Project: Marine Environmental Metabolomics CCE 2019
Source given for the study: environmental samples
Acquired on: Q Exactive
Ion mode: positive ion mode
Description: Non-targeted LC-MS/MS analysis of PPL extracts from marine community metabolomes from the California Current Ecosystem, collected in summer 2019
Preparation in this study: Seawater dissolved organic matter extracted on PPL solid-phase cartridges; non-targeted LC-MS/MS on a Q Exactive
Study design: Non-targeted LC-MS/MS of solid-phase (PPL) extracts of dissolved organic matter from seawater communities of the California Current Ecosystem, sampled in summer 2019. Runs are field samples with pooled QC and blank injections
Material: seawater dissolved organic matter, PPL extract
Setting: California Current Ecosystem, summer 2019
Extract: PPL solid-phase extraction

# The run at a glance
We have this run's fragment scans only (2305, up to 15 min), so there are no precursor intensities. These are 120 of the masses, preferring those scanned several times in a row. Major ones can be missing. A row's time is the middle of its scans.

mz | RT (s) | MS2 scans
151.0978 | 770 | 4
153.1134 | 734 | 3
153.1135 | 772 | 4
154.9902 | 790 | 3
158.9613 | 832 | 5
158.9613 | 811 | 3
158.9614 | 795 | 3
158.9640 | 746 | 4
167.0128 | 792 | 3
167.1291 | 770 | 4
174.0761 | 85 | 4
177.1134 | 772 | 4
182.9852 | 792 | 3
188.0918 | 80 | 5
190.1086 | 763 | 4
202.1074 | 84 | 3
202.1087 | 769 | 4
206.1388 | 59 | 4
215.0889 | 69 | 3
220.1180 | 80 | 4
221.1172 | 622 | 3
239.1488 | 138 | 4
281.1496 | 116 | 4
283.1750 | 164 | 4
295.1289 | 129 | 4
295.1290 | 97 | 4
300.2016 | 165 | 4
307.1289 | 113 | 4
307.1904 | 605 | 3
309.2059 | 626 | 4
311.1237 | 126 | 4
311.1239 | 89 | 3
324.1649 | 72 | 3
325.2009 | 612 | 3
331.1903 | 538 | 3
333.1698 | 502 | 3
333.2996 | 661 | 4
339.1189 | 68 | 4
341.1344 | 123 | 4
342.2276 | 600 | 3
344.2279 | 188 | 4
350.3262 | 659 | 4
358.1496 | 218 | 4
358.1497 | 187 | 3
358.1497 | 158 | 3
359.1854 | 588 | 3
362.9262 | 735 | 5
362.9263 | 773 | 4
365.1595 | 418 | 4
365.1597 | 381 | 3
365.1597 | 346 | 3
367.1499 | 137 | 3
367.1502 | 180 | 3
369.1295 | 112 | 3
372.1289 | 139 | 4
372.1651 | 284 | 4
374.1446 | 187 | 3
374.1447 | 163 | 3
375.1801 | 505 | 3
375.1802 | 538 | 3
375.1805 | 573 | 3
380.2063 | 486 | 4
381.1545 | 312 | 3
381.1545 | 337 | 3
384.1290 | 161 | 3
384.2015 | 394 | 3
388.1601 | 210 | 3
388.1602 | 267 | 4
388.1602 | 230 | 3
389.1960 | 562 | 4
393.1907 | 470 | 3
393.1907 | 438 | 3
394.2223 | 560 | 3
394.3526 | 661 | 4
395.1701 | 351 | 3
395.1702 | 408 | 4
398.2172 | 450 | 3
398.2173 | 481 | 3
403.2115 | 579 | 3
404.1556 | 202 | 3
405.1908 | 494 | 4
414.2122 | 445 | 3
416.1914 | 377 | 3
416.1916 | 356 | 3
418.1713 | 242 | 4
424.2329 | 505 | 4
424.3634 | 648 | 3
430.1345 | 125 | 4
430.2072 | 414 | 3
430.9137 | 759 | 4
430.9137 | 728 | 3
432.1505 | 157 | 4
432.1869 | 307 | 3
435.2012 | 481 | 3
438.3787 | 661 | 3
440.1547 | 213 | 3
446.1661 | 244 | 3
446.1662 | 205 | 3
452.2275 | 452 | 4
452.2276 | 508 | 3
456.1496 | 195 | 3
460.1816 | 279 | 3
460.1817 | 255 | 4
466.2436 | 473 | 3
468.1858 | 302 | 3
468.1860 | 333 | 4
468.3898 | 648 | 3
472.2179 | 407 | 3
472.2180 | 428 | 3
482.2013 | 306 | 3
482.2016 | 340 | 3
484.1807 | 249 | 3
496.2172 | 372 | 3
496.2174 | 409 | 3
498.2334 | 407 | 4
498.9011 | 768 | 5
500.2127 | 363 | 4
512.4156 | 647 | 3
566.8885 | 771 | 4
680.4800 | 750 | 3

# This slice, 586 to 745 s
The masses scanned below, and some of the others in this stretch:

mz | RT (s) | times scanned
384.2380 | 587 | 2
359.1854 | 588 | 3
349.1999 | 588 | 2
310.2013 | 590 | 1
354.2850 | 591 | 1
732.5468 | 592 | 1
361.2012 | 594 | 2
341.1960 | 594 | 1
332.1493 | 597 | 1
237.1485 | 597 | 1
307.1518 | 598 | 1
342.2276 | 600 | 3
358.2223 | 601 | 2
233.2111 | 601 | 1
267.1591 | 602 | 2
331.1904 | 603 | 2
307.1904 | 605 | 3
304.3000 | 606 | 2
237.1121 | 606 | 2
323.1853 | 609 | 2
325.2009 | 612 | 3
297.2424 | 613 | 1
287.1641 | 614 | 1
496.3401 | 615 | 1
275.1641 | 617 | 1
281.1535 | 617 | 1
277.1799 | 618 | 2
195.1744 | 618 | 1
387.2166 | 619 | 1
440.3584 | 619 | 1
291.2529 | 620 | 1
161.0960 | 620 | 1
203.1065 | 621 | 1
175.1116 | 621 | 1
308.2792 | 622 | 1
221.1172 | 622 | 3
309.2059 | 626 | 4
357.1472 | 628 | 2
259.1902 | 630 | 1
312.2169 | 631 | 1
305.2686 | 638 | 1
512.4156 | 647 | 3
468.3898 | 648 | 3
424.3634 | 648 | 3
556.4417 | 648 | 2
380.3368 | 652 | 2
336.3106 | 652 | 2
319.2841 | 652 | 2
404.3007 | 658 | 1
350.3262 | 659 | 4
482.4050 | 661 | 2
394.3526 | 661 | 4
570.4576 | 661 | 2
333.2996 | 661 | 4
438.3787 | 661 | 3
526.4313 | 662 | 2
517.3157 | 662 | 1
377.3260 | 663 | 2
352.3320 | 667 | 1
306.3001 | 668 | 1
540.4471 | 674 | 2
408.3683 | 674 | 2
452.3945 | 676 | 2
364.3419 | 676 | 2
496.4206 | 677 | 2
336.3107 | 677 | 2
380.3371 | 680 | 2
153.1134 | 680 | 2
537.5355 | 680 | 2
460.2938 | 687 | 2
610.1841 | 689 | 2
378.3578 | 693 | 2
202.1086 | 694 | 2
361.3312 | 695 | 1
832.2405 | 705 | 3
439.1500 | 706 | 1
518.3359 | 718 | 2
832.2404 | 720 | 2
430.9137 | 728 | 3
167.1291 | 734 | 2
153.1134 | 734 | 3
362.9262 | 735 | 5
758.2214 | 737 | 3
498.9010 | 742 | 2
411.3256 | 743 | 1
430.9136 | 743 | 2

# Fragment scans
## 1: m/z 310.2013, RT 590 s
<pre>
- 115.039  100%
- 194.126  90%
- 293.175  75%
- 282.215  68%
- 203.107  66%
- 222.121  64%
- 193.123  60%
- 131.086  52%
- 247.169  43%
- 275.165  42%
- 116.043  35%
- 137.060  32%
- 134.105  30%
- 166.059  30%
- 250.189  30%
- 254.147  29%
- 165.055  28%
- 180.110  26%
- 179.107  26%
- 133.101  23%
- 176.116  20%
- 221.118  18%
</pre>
Tentative composition C17H28NO4+. Confidence 0.84.
Peak formulas, by exact mass: 115.039: C5H7O3+ loss of C12H21NO; 131.086: C10H11+ loss of C7H17NO4; 133.101: C10H13+ loss of C7H15NO4; 137.060: C8H9O2+ loss of C9H19NO2; 165.055: C9H9O3+ loss of C8H19NO; 179.107: C11H15O2+ loss of C6H13NO2; 193.123: C12H17O2+ loss of C5H11NO2; 221.118: C13H17O3+ loss of C4H11NO; 247.169: C16H23O2+ loss of CH5NO2; 275.165: C17H23O3+ loss of H2O + NH3; 293.175: C17H25O4+ loss of NH3

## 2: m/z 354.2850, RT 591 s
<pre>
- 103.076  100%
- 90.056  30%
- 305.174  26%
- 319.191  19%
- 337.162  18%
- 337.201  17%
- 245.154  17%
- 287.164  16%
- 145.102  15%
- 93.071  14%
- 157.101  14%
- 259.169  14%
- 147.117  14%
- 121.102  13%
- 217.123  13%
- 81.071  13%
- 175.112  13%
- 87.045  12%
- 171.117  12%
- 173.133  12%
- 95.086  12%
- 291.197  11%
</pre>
Fragments with one fitting formula: 147.117 C11H15+, 145.102 C11H13+, 121.102 C9H13+, 103.076 C5H11O2+, 95.086 C7H11+, 93.071 C7H9+, 90.056 C3H8NO2+, 87.045 C4H7O2+, 81.071 C6H9+.

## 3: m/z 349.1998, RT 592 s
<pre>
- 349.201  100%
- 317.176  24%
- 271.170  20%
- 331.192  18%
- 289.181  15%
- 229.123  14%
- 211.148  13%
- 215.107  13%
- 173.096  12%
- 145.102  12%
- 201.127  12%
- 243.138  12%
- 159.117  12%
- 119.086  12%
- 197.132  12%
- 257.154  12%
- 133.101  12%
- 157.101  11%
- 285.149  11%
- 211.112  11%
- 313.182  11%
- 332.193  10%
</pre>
Tentative composition C20H29O5+. Confidence 0.54.
Peak formulas, by exact mass: 119.086: C9H11+; 133.101: C10H13+; 145.102: C11H13+; 157.101: C12H13+ loss of C8H16O5; 159.117: C12H15+ loss of C8H14O5; 173.096: C12H13O+ loss of C8H16O4; 197.132: C15H17+ loss of C5H12O5; 211.148: C16H19+ loss of C4H10O5; 215.107: C14H15O2+ loss of C6H14O3; 229.123: C15H17O2+ loss of C5H12O3; 257.154: C17H21O2+ loss of C3H8O3; 271.170: C18H23O2+ loss of C2H6O3; 285.149: C18H21O3+; 289.181: C18H25O3+ loss of C2H4O2; 313.182: C20H25O3+ loss of 2 H2O; 317.176: C19H25O4+ loss of CH4O; 331.192: C20H27O4+ loss of H2O; 349.201: precursor

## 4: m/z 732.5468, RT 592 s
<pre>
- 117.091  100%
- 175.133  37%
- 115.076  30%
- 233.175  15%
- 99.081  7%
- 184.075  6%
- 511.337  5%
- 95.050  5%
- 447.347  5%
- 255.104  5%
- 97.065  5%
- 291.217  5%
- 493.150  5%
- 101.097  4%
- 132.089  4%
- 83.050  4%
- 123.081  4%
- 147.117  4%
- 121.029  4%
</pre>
Likely PPG (12), CC(O)COC(C)COC(C)COC(C)COC(C)COC(C)COC(C)COC(C)COC(C)COC(C)COC(C)COC(C)CO (C36H74O13, [M+NH4]+). Confidence 0.87.
Peak formulas, by exact mass: 95.050: C6H7O+; 97.065: C6H9O+; 99.081: C6H11O+; 101.097: C6H13O+; 115.076: C6H11O2+; 117.091: C6H13O2+; 123.081: C8H11O+; 147.117: C11H15+; 175.133: C9H19O3+; 233.175: C12H25O4+; 291.217: C15H31O5+
Chance of each structure for C36H74O13 [M+NH4]+: 0.87 PPG (12), CC(O)COC(C)COC(C)COC(C)COC(C)COC(C)COC(C)COC(C)COC(C)COC(C)COC(C)COC(C)CO; 0.13 none of these

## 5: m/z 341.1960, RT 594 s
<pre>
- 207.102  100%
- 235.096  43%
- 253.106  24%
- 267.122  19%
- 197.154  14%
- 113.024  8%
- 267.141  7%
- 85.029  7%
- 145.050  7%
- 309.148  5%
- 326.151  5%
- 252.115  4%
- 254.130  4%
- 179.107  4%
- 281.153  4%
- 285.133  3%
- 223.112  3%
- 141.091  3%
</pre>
Ion C18H29O6+, likely [M+H]+ of C18H28O6; structure open. Confidence 0.88.
Peak formulas, by exact mass: 85.029: C4H5O2+; 113.024: C5H5O3+; 145.050: C6H9O4+ loss of C12H20O2; 197.154: C12H21O2+ loss of C6H8O4; 207.102: C12H15O3+ loss of C6H14O3

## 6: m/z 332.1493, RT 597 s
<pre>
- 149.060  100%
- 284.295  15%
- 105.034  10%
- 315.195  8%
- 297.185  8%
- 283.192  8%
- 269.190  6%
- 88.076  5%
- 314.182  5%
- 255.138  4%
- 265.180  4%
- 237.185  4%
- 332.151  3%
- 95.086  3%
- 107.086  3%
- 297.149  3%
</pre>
Composition C18H22NO5+; not identified further. Confidence 0.95.
Peak formulas, by exact mass: 88.076: C4H10NO+; 105.034: C7H5O+; 149.060: C9H9O2+ loss of C9H13NO3; 255.138: C17H19O2+ loss of CH3NO3; 332.151: precursor

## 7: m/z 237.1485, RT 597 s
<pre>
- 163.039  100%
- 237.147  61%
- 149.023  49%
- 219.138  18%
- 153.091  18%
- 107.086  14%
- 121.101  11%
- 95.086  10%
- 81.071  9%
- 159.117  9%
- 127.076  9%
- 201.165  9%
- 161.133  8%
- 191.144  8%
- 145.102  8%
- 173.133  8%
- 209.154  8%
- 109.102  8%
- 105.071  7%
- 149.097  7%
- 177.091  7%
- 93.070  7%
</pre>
Mass differences fit H2O to 219.138. Fragments with one fitting formula: 173.133 C13H17+, 161.133 C12H17+, 159.117 C12H15+, 149.097 C10H13O+, 145.102 C11H13+, 127.076 C7H11O2+, 121.101 C9H13+, 109.102 C8H13+, 107.086 C8H11+, 105.071 C8H9+, 95.086 C7H11+, 93.070 C7H9+, 81.071 C6H9+.

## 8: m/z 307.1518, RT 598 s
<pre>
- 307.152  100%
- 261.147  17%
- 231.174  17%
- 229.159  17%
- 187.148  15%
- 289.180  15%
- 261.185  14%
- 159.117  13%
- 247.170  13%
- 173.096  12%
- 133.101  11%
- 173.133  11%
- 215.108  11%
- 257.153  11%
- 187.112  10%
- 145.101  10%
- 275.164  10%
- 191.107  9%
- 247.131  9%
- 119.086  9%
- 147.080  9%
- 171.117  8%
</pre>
Ion C15H24NaO5+, likely [M+Na]+ of C15H24O5; structure open. Confidence 0.82.
Peak formulas, by exact mass: 119.086: C9H11+ loss of C6H13NaO5; 133.101: C10H13+ loss of C5H11NaO5; 145.101: C11H13+; 147.080: C10H11O+; 159.117: C12H15+; 171.117: C13H15+; 173.096: C12H13O+; 173.133: C13H17+; 187.112: C13H15O+; 187.148: C14H19+; 191.107: C12H15O2+; 215.108: C14H15O2+; 247.131: C13H20NaO3+ loss of C2H4O2; 261.147: C14H22NaO3+ loss of CH2O2; 307.152: precursor

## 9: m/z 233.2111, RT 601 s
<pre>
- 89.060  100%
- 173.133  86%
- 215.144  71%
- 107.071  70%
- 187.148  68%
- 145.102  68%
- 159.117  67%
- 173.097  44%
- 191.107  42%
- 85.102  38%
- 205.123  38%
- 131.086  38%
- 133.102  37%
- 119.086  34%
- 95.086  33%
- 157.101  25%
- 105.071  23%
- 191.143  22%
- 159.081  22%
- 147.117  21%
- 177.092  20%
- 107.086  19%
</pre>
Tentatively 2-(2-nonoxyethoxy)ethanol, CCCCCCCCCOCCOCCO or a related isomer (C13H28O3, [M+H]+).

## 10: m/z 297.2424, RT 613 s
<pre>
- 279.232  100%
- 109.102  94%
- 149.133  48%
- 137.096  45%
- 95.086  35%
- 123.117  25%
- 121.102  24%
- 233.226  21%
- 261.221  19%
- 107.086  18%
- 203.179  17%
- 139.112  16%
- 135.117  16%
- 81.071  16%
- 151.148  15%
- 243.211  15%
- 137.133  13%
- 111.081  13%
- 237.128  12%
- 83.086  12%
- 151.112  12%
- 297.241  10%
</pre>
Ion C18H33O3+, likely [M+H]+ of C18H32O3; structure open. Confidence 0.76.
Peak formulas, by exact mass: 81.071: C6H9+; 83.086: C6H11+; 95.086: C7H11+; 107.086: C8H11+ loss of C10H22O3; 109.102: C8H13+ loss of C10H20O3; 111.081: C7H11O+ loss of C11H22O2; 121.102: C9H13+ loss of C9H20O3; 123.117: C9H15+ loss of C9H18O3; 135.117: C10H15+ loss of C8H18O3; 137.096: C9H13O+ loss of C9H20O2; 137.133: C10H17+ loss of C8H16O3; 139.112: C9H15O+ loss of C9H18O2; 149.133: C11H17+ loss of C7H16O3; 151.112: C10H15O+ loss of C8H18O2; 151.148: C11H19+ loss of C7H14O3; 203.179: C15H23+; 233.226: C17H29+ loss of CH2O2 + H2O; 243.211: C18H27+ loss of 3 H2O; 261.221: C18H29O+ loss of 2 H2O; 279.232: C18H31O2+ loss of H2O; 297.241: precursor

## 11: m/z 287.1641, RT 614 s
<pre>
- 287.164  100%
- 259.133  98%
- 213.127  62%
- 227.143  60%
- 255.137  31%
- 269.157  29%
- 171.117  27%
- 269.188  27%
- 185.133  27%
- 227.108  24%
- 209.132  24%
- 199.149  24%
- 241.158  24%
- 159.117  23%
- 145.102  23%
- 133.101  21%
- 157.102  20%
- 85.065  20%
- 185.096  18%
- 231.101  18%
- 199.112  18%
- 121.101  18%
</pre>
Composition C18H23O3+; not identified further. Confidence 0.99.
Peak formulas, by exact mass: 85.065: C5H9O+; 121.101: C9H13+ loss of C9H10O3; 133.101: C10H13+ loss of C8H10O3; 145.102: C11H13+ loss of C7H10O3; 157.102: C12H13+ loss of C6H10O3; 159.117: C12H15+ loss of C6H8O3; 171.117: C13H15+ loss of C5H8O3; 185.096: C13H13O+ loss of C5H10O2; 185.133: C14H17+ loss of C4H6O3; 199.112: C14H15O+ loss of C4H8O2; 199.149: C15H19+ loss of C3H4O3; 209.132: C16H17+ loss of C2H6O3; 213.127: C15H17O+ loss of C3H6O2; 227.108: C15H15O2+ loss of C3H8O; 227.143: C16H19O+ loss of C2H4O2; 259.133: C16H19O3+ loss of C2H4; 287.164: precursor

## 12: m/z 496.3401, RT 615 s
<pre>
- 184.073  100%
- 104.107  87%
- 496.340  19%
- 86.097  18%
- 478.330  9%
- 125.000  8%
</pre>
Lipid: LPC 16:0 (C24H50NO7P, [M+H]+).
Peak formulas, by exact mass: 86.097: C5H12N+; 104.107: C5H14NO+; 125.000: C2H6O4P+; 184.073: C5H15NO4P+; 478.330: C24H49NO6P+ loss of H2O; 496.340: precursor

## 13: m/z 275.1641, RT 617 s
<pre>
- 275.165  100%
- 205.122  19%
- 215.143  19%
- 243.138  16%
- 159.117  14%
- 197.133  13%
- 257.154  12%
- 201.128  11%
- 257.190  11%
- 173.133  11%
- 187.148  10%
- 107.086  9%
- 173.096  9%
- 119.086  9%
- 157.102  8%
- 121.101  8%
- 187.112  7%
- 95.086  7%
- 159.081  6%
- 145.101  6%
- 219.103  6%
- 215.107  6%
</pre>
Composition C17H23O3+; not identified further. Confidence 1.00.
Peak formulas, by exact mass: 95.086: C7H11+ loss of C10H12O3; 107.086: C8H11+ loss of C9H12O3; 119.086: C9H11+ loss of C8H12O3; 121.101: C9H13+ loss of C8H10O3; 145.101: C11H13+ loss of C6H10O3; 157.102: C12H13+ loss of C5H10O3; 159.081: C11H11O+ loss of C6H12O2; 159.117: C12H15+ loss of C5H8O3; 173.096: C12H13O+ loss of C5H10O2; 173.133: C13H17+ loss of C4H6O3; 187.112: C13H15O+ loss of C4H8O2; 187.148: C14H19+ loss of C3H4O3; 197.133: C15H17+ loss of C2H6O3; 201.128: C14H17O+ loss of C3H6O2; 205.122: C13H17O2+ loss of C4H6O; 215.107: C14H15O2+ loss of C3H8O; 215.143: C15H19O+ loss of C2H4O2; 219.103: C13H15O3+ loss of C4H8; 243.138: C16H19O2+ loss of CH4O; 257.154: C17H21O2+ loss of H2O; 275.165: precursor

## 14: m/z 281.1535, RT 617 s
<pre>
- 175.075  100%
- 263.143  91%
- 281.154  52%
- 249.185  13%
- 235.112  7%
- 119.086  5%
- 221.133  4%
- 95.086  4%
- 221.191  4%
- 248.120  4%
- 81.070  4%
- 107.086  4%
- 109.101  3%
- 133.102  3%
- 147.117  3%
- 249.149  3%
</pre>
Composition C19H21O2+; not identified further. Confidence 0.99.
Peak formulas, by exact mass: 81.070: C6H9+; 95.086: C7H11+ loss of C12H10O2; 119.086: C9H11+ loss of C10H10O2; 175.075: C11H11O2+ loss of C8H10; 221.133: C17H17+ loss of C2H4O2; 235.112: C17H15O+ loss of C2H6O; 263.143: C19H19O+ loss of H2O; 281.154: precursor

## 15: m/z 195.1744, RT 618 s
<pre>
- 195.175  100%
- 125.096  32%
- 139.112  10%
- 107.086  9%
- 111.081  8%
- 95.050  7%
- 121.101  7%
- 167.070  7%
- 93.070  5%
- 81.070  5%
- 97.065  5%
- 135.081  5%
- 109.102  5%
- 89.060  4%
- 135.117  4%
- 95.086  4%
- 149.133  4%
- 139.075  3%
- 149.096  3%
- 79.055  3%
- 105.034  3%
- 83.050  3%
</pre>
Ion C13H23O+, likely [M+H]+ of C13H22O; structure open. Confidence 0.95.
Peak formulas, by exact mass: 79.055: C6H7+ loss of C7H16O; 81.070: C6H9+ loss of C7H14O; 83.050: C5H7O+ loss of C8H16; 93.070: C7H9+ loss of C6H14O; 95.050: C6H7O+ loss of C7H16; 95.086: C7H11+ loss of C6H12O; 97.065: C6H9O+ loss of C7H14; 107.086: C8H11+ loss of C5H12O; 109.102: C8H13+ loss of C5H10O; 111.081: C7H11O+ loss of C6H12; 121.101: C9H13+ loss of C4H10O; 125.096: C8H13O+ loss of C5H10; 135.117: C10H15+ loss of C3H8O; 139.112: C9H15O+ loss of C4H8; 149.133: C11H17+ loss of C2H6O; 195.175: precursor

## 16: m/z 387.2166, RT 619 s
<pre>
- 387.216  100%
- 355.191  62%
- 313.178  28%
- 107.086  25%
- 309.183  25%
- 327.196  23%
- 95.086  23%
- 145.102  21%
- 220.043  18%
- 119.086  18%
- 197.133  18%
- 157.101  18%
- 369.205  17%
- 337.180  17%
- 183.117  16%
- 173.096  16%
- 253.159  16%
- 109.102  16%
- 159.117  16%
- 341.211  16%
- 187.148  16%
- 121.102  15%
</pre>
Composition C23H31O5+; not identified further. Confidence 1.00.
Peak formulas, by exact mass: 95.086: C7H11+; 107.086: C8H11+; 109.102: C8H13+; 119.086: C9H11+; 121.102: C9H13+; 145.102: C11H13+; 157.101: C12H13+; 159.117: C12H15+; 173.096: C12H13O+; 183.117: C14H15+; 187.148: C14H19+; 197.133: C15H17+ loss of C8H14O5; 253.159: C18H21O+ loss of C5H10O4; 327.196: C21H27O3+ loss of C2H4O2; 337.180: C22H25O3+; 355.191: C22H27O4+ loss of CH4O; 387.216: precursor

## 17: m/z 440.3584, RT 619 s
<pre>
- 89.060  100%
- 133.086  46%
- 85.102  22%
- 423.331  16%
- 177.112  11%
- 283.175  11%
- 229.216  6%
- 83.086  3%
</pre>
Ion C22H50NO7+, likely [M+NH4]+ of C22H46O7; structure open. Confidence 0.99.
Peak formulas, by exact mass: 85.102: C6H13+; 89.060: C4H9O2+; 133.086: C6H13O3+; 177.112: C8H17O4+; 229.216: C14H29O2+; 283.175: C12H27O7+ loss of C10H23N; 423.331: C22H47O7+ loss of NH3
Chance of each structure for C22H46O7 [M+NH4]+: 0.44 CCCCCCCCCCOCCOCCOCCOCCOCCOCCO; 0.05 CC(C)CCCCCCCOCCOCCOCCOCCOCCOCCO; 0.51 none of these

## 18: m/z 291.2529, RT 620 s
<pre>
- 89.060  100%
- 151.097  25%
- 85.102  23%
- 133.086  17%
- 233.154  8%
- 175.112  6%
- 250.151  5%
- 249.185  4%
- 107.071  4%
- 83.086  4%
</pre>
Ion C16H35O4+, likely [M+H]+ of C16H34O4; structure open. Confidence 0.96. Class: Organooxygen compounds.
Peak formulas, by exact mass: 85.102: C6H13+; 151.097: C6H15O4+ loss of C10H20

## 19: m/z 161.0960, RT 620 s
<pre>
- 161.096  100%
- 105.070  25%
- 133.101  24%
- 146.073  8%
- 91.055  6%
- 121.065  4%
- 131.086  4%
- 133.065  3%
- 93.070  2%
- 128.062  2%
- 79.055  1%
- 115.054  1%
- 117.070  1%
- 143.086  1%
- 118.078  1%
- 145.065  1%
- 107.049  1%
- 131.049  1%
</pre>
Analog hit: 4-Phenyl-3-buten-2-one | CC(=O)C=Cc1ccccc1 | [M+H]+ | delta +14.0157 | +CH2. Formula C11H12O, [M+H]+. Reads as one more CH2 (methylated form or homolog). The link is tentative.
Peak formulas, by exact mass: 79.055: C6H7+ loss of C5H6O; 91.055: C7H7+ loss of C4H6O; 93.070: C7H9+ loss of C4H4O; 105.070: C8H9+ loss of C3H4O; 107.049: C7H7O+ loss of C4H6; 115.054: C9H7+ loss of C2H6O; 117.070: C9H9+ loss of C2H4O; 121.065: C8H9O+ loss of C3H4; 131.049: C9H7O+ loss of C2H6; 131.086: C10H11+ loss of CH2O; 133.101: C10H13+ loss of CO; 143.086: C11H11+ loss of H2O; 145.065: C10H9O+ loss of CH4; 146.073: C10H10O+•; 161.096: precursor

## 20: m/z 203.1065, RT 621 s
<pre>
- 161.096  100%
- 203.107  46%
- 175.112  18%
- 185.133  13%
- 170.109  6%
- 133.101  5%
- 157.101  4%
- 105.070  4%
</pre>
Composition C13H15O2+; not identified further. Confidence 1.00.
Peak formulas, by exact mass: 133.101: C10H13+ loss of C3H2O2; 157.101: C12H13+ loss of CH2O2; 161.096: C11H13O+ loss of C2H2O; 175.112: C12H15O+ loss of CO; 203.107: precursor

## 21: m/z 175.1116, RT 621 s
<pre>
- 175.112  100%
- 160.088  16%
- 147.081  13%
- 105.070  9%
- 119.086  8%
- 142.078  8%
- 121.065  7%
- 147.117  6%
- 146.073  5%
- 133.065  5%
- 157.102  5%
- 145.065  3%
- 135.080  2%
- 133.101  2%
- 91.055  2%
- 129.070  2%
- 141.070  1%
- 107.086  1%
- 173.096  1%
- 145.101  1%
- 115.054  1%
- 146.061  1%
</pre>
Composition C12H15O+; not identified further. Confidence 1.00.
Peak formulas, by exact mass: 91.055: C7H7+ loss of C5H8O; 105.070: C8H9+ loss of C4H6O; 107.086: C8H11+ loss of C4H4O; 115.054: C9H7+ loss of C3H8O; 119.086: C9H11+ loss of C3H4O; 121.065: C8H9O+ loss of C4H6; 129.070: C10H9+ loss of C2H6O; 133.065: C9H9O+ loss of C3H6; 133.101: C10H13+ loss of C2H2O; 135.080: C9H11O+ loss of C3H4; 141.070: C11H9+; 142.078: C11H10+•; 145.065: C10H9O+ loss of C2H6; 145.101: C11H13+ loss of CH2O; 146.073: C10H10O+•; 147.081: C10H11O+ loss of C2H4; 147.117: C11H15+ loss of CO; 157.102: C12H13+ loss of H2O; 160.088: C11H12O+•; 175.112: precursor

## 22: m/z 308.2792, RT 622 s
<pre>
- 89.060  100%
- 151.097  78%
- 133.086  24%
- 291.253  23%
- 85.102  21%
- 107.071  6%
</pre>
Comes out with scan 18, and the two masses fit one molecule, C16H34O4, as [M+H]+ there and [M+NH4]+ here. Tentatively 2-[2-(2-decoxyethoxy)ethoxy]ethanol, CCCCCCCCCCOCCOCCOCCO or a related isomer (C16H34O4, [M+NH4]+). Confidence 0.56.
Peak formulas, by exact mass: 85.102: C6H13+; 107.071: C4H11O3+; 151.097: C6H15O4+ loss of C10H23N; 291.253: C16H35O4+ loss of NH3

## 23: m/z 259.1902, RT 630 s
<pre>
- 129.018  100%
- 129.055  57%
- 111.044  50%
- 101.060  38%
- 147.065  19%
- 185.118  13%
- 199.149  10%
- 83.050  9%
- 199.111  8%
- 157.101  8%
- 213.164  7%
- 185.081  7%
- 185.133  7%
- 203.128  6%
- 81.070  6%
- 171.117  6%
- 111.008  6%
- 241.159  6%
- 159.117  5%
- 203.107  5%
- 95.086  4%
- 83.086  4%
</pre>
Ion C14H27O4+, likely [M+H]+ of C14H26O4; structure open. Confidence 0.99.
Peak formulas, by exact mass: 81.070: C6H9+ loss of C8H18O4; 83.050: C5H7O+ loss of C9H20O3; 83.086: C6H11+ loss of C8H16O4; 95.086: C7H11+ loss of C7H16O4; 101.060: C5H9O2+ loss of C9H18O2; 111.044: C6H7O2+; 129.055: C6H9O3+ loss of C8H18O; 147.065: C6H11O4+ loss of C8H16; 157.101: C12H13+; 159.117: C12H15+; 171.117: C13H15+; 185.118: C10H17O3+ loss of C4H10O; 203.128: C10H19O4+ loss of C4H8
Chance of each structure for C14H26O4 [M+H]+: 0.09 Diisobutyl adipate, CC(C)COC(=O)CCCCC(=O)OCC(C)C; 0.07 dibutyladipate, CCCCOC(=O)CCCCC(=O)OCCCC; 0.84 none of these

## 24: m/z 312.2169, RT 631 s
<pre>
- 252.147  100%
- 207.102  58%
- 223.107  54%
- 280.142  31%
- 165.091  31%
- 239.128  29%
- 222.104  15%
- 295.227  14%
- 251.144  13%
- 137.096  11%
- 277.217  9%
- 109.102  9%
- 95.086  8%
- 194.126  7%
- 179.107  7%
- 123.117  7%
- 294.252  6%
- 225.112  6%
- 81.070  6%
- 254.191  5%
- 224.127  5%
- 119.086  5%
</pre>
Tentative composition C17H30NO4+. Much of the strong signal is not assigned to this ion.

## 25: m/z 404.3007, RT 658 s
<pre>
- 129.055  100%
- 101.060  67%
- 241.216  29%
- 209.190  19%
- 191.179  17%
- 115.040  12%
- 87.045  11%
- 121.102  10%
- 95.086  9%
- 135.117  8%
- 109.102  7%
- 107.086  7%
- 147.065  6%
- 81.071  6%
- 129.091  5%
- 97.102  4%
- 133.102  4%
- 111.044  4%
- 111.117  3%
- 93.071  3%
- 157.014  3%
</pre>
Ion C21H42NO6+, likely [M+NH4]+ of C21H38O6; structure open. Confidence 1.00.
Peak formulas, by exact mass: 81.071: C6H9+; 87.045: C4H7O2+; 95.086: C7H11+; 97.102: C7H13+; 101.060: C5H9O2+; 107.086: C8H11+; 109.102: C8H13+; 111.044: C6H7O2+; 115.040: C5H7O3+; 121.102: C9H13+; 129.055: C6H9O3+; 129.091: C7H13O2+; 133.102: C10H13+; 135.117: C10H15+; 147.065: C6H11O4+; 191.179: C14H23+; 209.190: C14H25O+ loss of C7H17NO5; 241.216: C15H29O2+ loss of C6H13NO4

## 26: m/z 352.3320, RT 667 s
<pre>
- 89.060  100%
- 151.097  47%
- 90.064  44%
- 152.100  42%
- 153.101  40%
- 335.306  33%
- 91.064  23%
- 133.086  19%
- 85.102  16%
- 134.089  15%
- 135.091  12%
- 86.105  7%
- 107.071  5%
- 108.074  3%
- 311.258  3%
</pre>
Mass differences fit NH3 to 335.306. Fragments with one fitting formula: 133.086 C6H13O3+, 89.060 C4H9O2+, 85.102 C6H13+. Possible markers: 133.086 (polyethylene glycol unit), 89.060 (polyethylene glycol unit).

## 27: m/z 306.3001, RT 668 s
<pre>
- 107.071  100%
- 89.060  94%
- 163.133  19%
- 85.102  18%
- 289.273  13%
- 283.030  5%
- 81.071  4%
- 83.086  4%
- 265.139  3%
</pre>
Ion C17H40NO3+, likely [M+NH4]+ of C17H36O3; structure open. Confidence 0.92.
Peak formulas, by exact mass: 85.102: C6H13+; 107.071: C4H11O3+ loss of C13H29N; 163.133: C8H19O3+ loss of C9H21N
Chance of each structure for C17H36O3 [M+NH4]+: 0.16 2-(2-tridecoxyethoxy)ethanol, CCCCCCCCCCCCCOCCOCCO; 0.08 2-[2-(11-methyldodecoxy)ethoxy]ethanol, CC(C)CCCCCCCCCCOCCOCCO; 0.03 CCC(C)CCCCCCCCCOCCOCCO (in silico); 0.73 none of these

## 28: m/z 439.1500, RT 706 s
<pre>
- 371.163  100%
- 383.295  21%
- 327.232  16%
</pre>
Tentative formulas, best first: C23H23N2O7+, score 0.37.

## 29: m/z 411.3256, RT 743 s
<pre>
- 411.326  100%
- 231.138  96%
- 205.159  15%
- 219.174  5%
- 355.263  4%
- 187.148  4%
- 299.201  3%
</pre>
Composition C28H43O2+; not identified further. Confidence 0.99.
Peak formulas, by exact mass: 187.148: C14H19+; 205.159: C14H21O+; 219.174: C15H23O+ loss of C13H20O; 231.138: C15H19O2+ loss of C13H24; 355.263: C24H35O2+ loss of C4H8; 411.326: precursor

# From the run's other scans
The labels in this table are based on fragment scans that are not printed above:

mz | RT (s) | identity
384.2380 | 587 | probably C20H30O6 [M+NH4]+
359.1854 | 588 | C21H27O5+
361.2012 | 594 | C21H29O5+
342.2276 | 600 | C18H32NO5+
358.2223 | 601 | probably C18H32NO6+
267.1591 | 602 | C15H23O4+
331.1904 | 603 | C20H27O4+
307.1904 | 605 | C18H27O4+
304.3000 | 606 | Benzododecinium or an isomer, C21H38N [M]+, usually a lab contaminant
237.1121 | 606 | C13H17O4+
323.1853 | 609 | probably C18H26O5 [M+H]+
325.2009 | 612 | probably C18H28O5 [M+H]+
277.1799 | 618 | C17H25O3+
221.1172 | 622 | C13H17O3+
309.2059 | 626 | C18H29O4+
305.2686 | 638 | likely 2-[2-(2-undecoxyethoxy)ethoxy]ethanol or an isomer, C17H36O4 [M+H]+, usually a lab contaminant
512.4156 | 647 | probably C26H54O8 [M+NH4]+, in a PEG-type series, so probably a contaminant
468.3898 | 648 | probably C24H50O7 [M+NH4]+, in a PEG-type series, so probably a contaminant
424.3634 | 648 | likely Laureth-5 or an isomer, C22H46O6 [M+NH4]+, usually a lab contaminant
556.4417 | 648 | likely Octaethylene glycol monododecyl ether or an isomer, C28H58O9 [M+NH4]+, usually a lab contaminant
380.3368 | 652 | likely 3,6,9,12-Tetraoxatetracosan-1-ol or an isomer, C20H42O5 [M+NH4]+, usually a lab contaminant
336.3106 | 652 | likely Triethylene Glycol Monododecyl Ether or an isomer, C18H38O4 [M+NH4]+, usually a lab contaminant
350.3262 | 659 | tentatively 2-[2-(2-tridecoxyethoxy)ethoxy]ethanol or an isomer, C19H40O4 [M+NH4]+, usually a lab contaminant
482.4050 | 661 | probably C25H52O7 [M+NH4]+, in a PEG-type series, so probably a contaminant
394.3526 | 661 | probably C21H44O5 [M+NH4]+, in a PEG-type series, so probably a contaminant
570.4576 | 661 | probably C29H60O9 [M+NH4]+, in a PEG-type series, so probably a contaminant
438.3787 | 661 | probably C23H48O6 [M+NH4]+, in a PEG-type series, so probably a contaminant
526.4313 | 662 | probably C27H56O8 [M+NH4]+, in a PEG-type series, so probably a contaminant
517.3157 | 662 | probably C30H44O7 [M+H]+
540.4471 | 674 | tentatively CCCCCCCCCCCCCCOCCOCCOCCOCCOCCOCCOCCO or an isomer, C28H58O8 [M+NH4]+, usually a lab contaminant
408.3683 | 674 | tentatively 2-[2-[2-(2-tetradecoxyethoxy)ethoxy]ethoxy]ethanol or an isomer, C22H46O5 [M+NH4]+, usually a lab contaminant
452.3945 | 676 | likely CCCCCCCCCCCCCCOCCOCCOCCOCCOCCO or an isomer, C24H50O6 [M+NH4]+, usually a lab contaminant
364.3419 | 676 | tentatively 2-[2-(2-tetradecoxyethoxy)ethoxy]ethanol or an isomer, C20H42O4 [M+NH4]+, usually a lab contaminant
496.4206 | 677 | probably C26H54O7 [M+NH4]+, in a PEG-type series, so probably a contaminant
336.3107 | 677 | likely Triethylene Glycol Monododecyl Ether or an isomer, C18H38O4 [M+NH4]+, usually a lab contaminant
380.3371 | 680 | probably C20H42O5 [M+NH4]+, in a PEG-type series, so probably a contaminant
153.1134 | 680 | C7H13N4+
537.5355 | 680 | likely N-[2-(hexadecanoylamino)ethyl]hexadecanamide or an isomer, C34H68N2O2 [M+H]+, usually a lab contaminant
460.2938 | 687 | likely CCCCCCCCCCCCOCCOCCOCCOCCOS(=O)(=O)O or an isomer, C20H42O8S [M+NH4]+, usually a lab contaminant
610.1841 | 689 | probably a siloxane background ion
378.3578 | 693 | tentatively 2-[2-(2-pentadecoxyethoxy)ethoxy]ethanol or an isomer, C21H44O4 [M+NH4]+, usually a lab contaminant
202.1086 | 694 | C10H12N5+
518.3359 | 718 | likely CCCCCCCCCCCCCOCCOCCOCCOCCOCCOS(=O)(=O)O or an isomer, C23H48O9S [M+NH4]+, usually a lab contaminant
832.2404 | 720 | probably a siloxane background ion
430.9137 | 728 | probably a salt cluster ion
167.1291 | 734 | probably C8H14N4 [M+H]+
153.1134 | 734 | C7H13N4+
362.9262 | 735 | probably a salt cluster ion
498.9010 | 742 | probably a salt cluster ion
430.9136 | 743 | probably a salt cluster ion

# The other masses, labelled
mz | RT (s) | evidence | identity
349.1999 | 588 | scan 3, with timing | probably [M+H-H2O]+ of the molecule that gives 384.2380 (C20H30O6)
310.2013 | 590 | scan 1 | tentatively C17H28NO4+
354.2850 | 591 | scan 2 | no label
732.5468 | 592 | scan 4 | likely PPG (12), C36H74O13 [M+NH4]+, usually a lab contaminant
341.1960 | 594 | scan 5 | probably C18H28O6 [M+H]+
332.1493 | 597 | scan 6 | C18H22NO5+
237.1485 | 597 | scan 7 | no label
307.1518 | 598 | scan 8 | probably C15H24O5 [M+Na]+
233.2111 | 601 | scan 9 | tentatively 2-(2-nonoxyethoxy)ethanol or an isomer, C13H28O3 [M+H]+, usually a lab contaminant
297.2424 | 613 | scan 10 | probably C18H32O3 [M+H]+
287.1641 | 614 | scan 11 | C18H23O3+
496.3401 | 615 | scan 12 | LPC 16:0, C24H50NO7P [M+H]+
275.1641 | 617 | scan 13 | C17H23O3+
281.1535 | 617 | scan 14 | C19H21O2+
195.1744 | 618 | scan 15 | probably C13H22O [M+H]+
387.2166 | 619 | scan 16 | C23H31O5+
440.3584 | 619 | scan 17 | probably C22H46O7 [M+NH4]+
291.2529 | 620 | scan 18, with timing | probably [M+H]+ of the molecule that gives 308.2792 (tentatively 2-[2-(2-decoxyethoxy)ethoxy]ethanol or an isomer), usually a lab contaminant
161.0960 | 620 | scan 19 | probably C11H12O [M+H]+
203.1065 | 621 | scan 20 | C13H15O2+
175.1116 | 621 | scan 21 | C12H15O+
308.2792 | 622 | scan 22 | tentatively 2-[2-(2-decoxyethoxy)ethoxy]ethanol or an isomer, C16H34O4 [M+NH4]+, usually a lab contaminant
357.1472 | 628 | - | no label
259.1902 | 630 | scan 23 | probably C14H26O4 [M+H]+
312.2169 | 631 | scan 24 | tentatively C17H30NO4+ (the spectrum may be mixed)
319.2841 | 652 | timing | probably [M+H]+ of the molecule that gives 336.3106 (likely Triethylene Glycol Monododecyl Ether or an isomer), usually a lab contaminant
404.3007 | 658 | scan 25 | probably C21H38O6 [M+NH4]+
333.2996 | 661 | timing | probably [M+H]+ of the molecule that gives 350.3262 (tentatively 2-[2-(2-tridecoxyethoxy)ethoxy]ethanol or an isomer), usually a lab contaminant
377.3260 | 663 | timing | probably [M+H]+ of the molecule that gives 394.3526 (C21H44O5), in a PEG-type series, so probably a contaminant
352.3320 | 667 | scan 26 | no label
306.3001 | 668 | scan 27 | probably C17H36O3 [M+NH4]+, in a PEG-type series, so probably a contaminant
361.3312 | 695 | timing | probably [M+H]+ of the molecule that gives 378.3578 (tentatively 2-[2-(2-pentadecoxyethoxy)ethoxy]ethanol or an isomer), usually a lab contaminant
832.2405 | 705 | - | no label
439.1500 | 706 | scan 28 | no label
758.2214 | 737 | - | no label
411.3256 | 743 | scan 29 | C28H43O2+

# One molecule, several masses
- At 587 s, 2 masses probably come from one molecule, C20H30O6: 384.2380 [M+NH4]+ and 349.1999 [M+H-H2O]+.
- At 622 s, 2 masses probably come from one molecule, tentatively 2-[2-(2-decoxyethoxy)ethoxy]ethanol or an isomer (C16H34O4), usually a lab contaminant: 308.2792 [M+NH4]+ and 291.2529 [M+H]+.
- At 652 s, 2 masses probably come from one molecule, likely Triethylene Glycol Monododecyl Ether or an isomer (C18H38O4), usually a lab contaminant: 336.3106 [M+NH4]+ and 319.2841 [M+H]+.
- At 659 s, 2 masses probably come from one molecule, tentatively 2-[2-(2-tridecoxyethoxy)ethoxy]ethanol or an isomer (C19H40O4), usually a lab contaminant: 350.3262 [M+NH4]+ and 333.2996 [M+H]+.
- At 661 s, 2 masses probably come from one molecule, C21H44O5, in a PEG-type series, so probably a contaminant: 394.3526 [M+NH4]+ and 377.3260 [M+H]+.
- At 693 s, 2 masses probably come from one molecule, tentatively 2-[2-(2-pentadecoxyethoxy)ethoxy]ethanol or an isomer (C21H44O4), usually a lab contaminant: 378.3578 [M+NH4]+ and 361.3312 [M+H]+.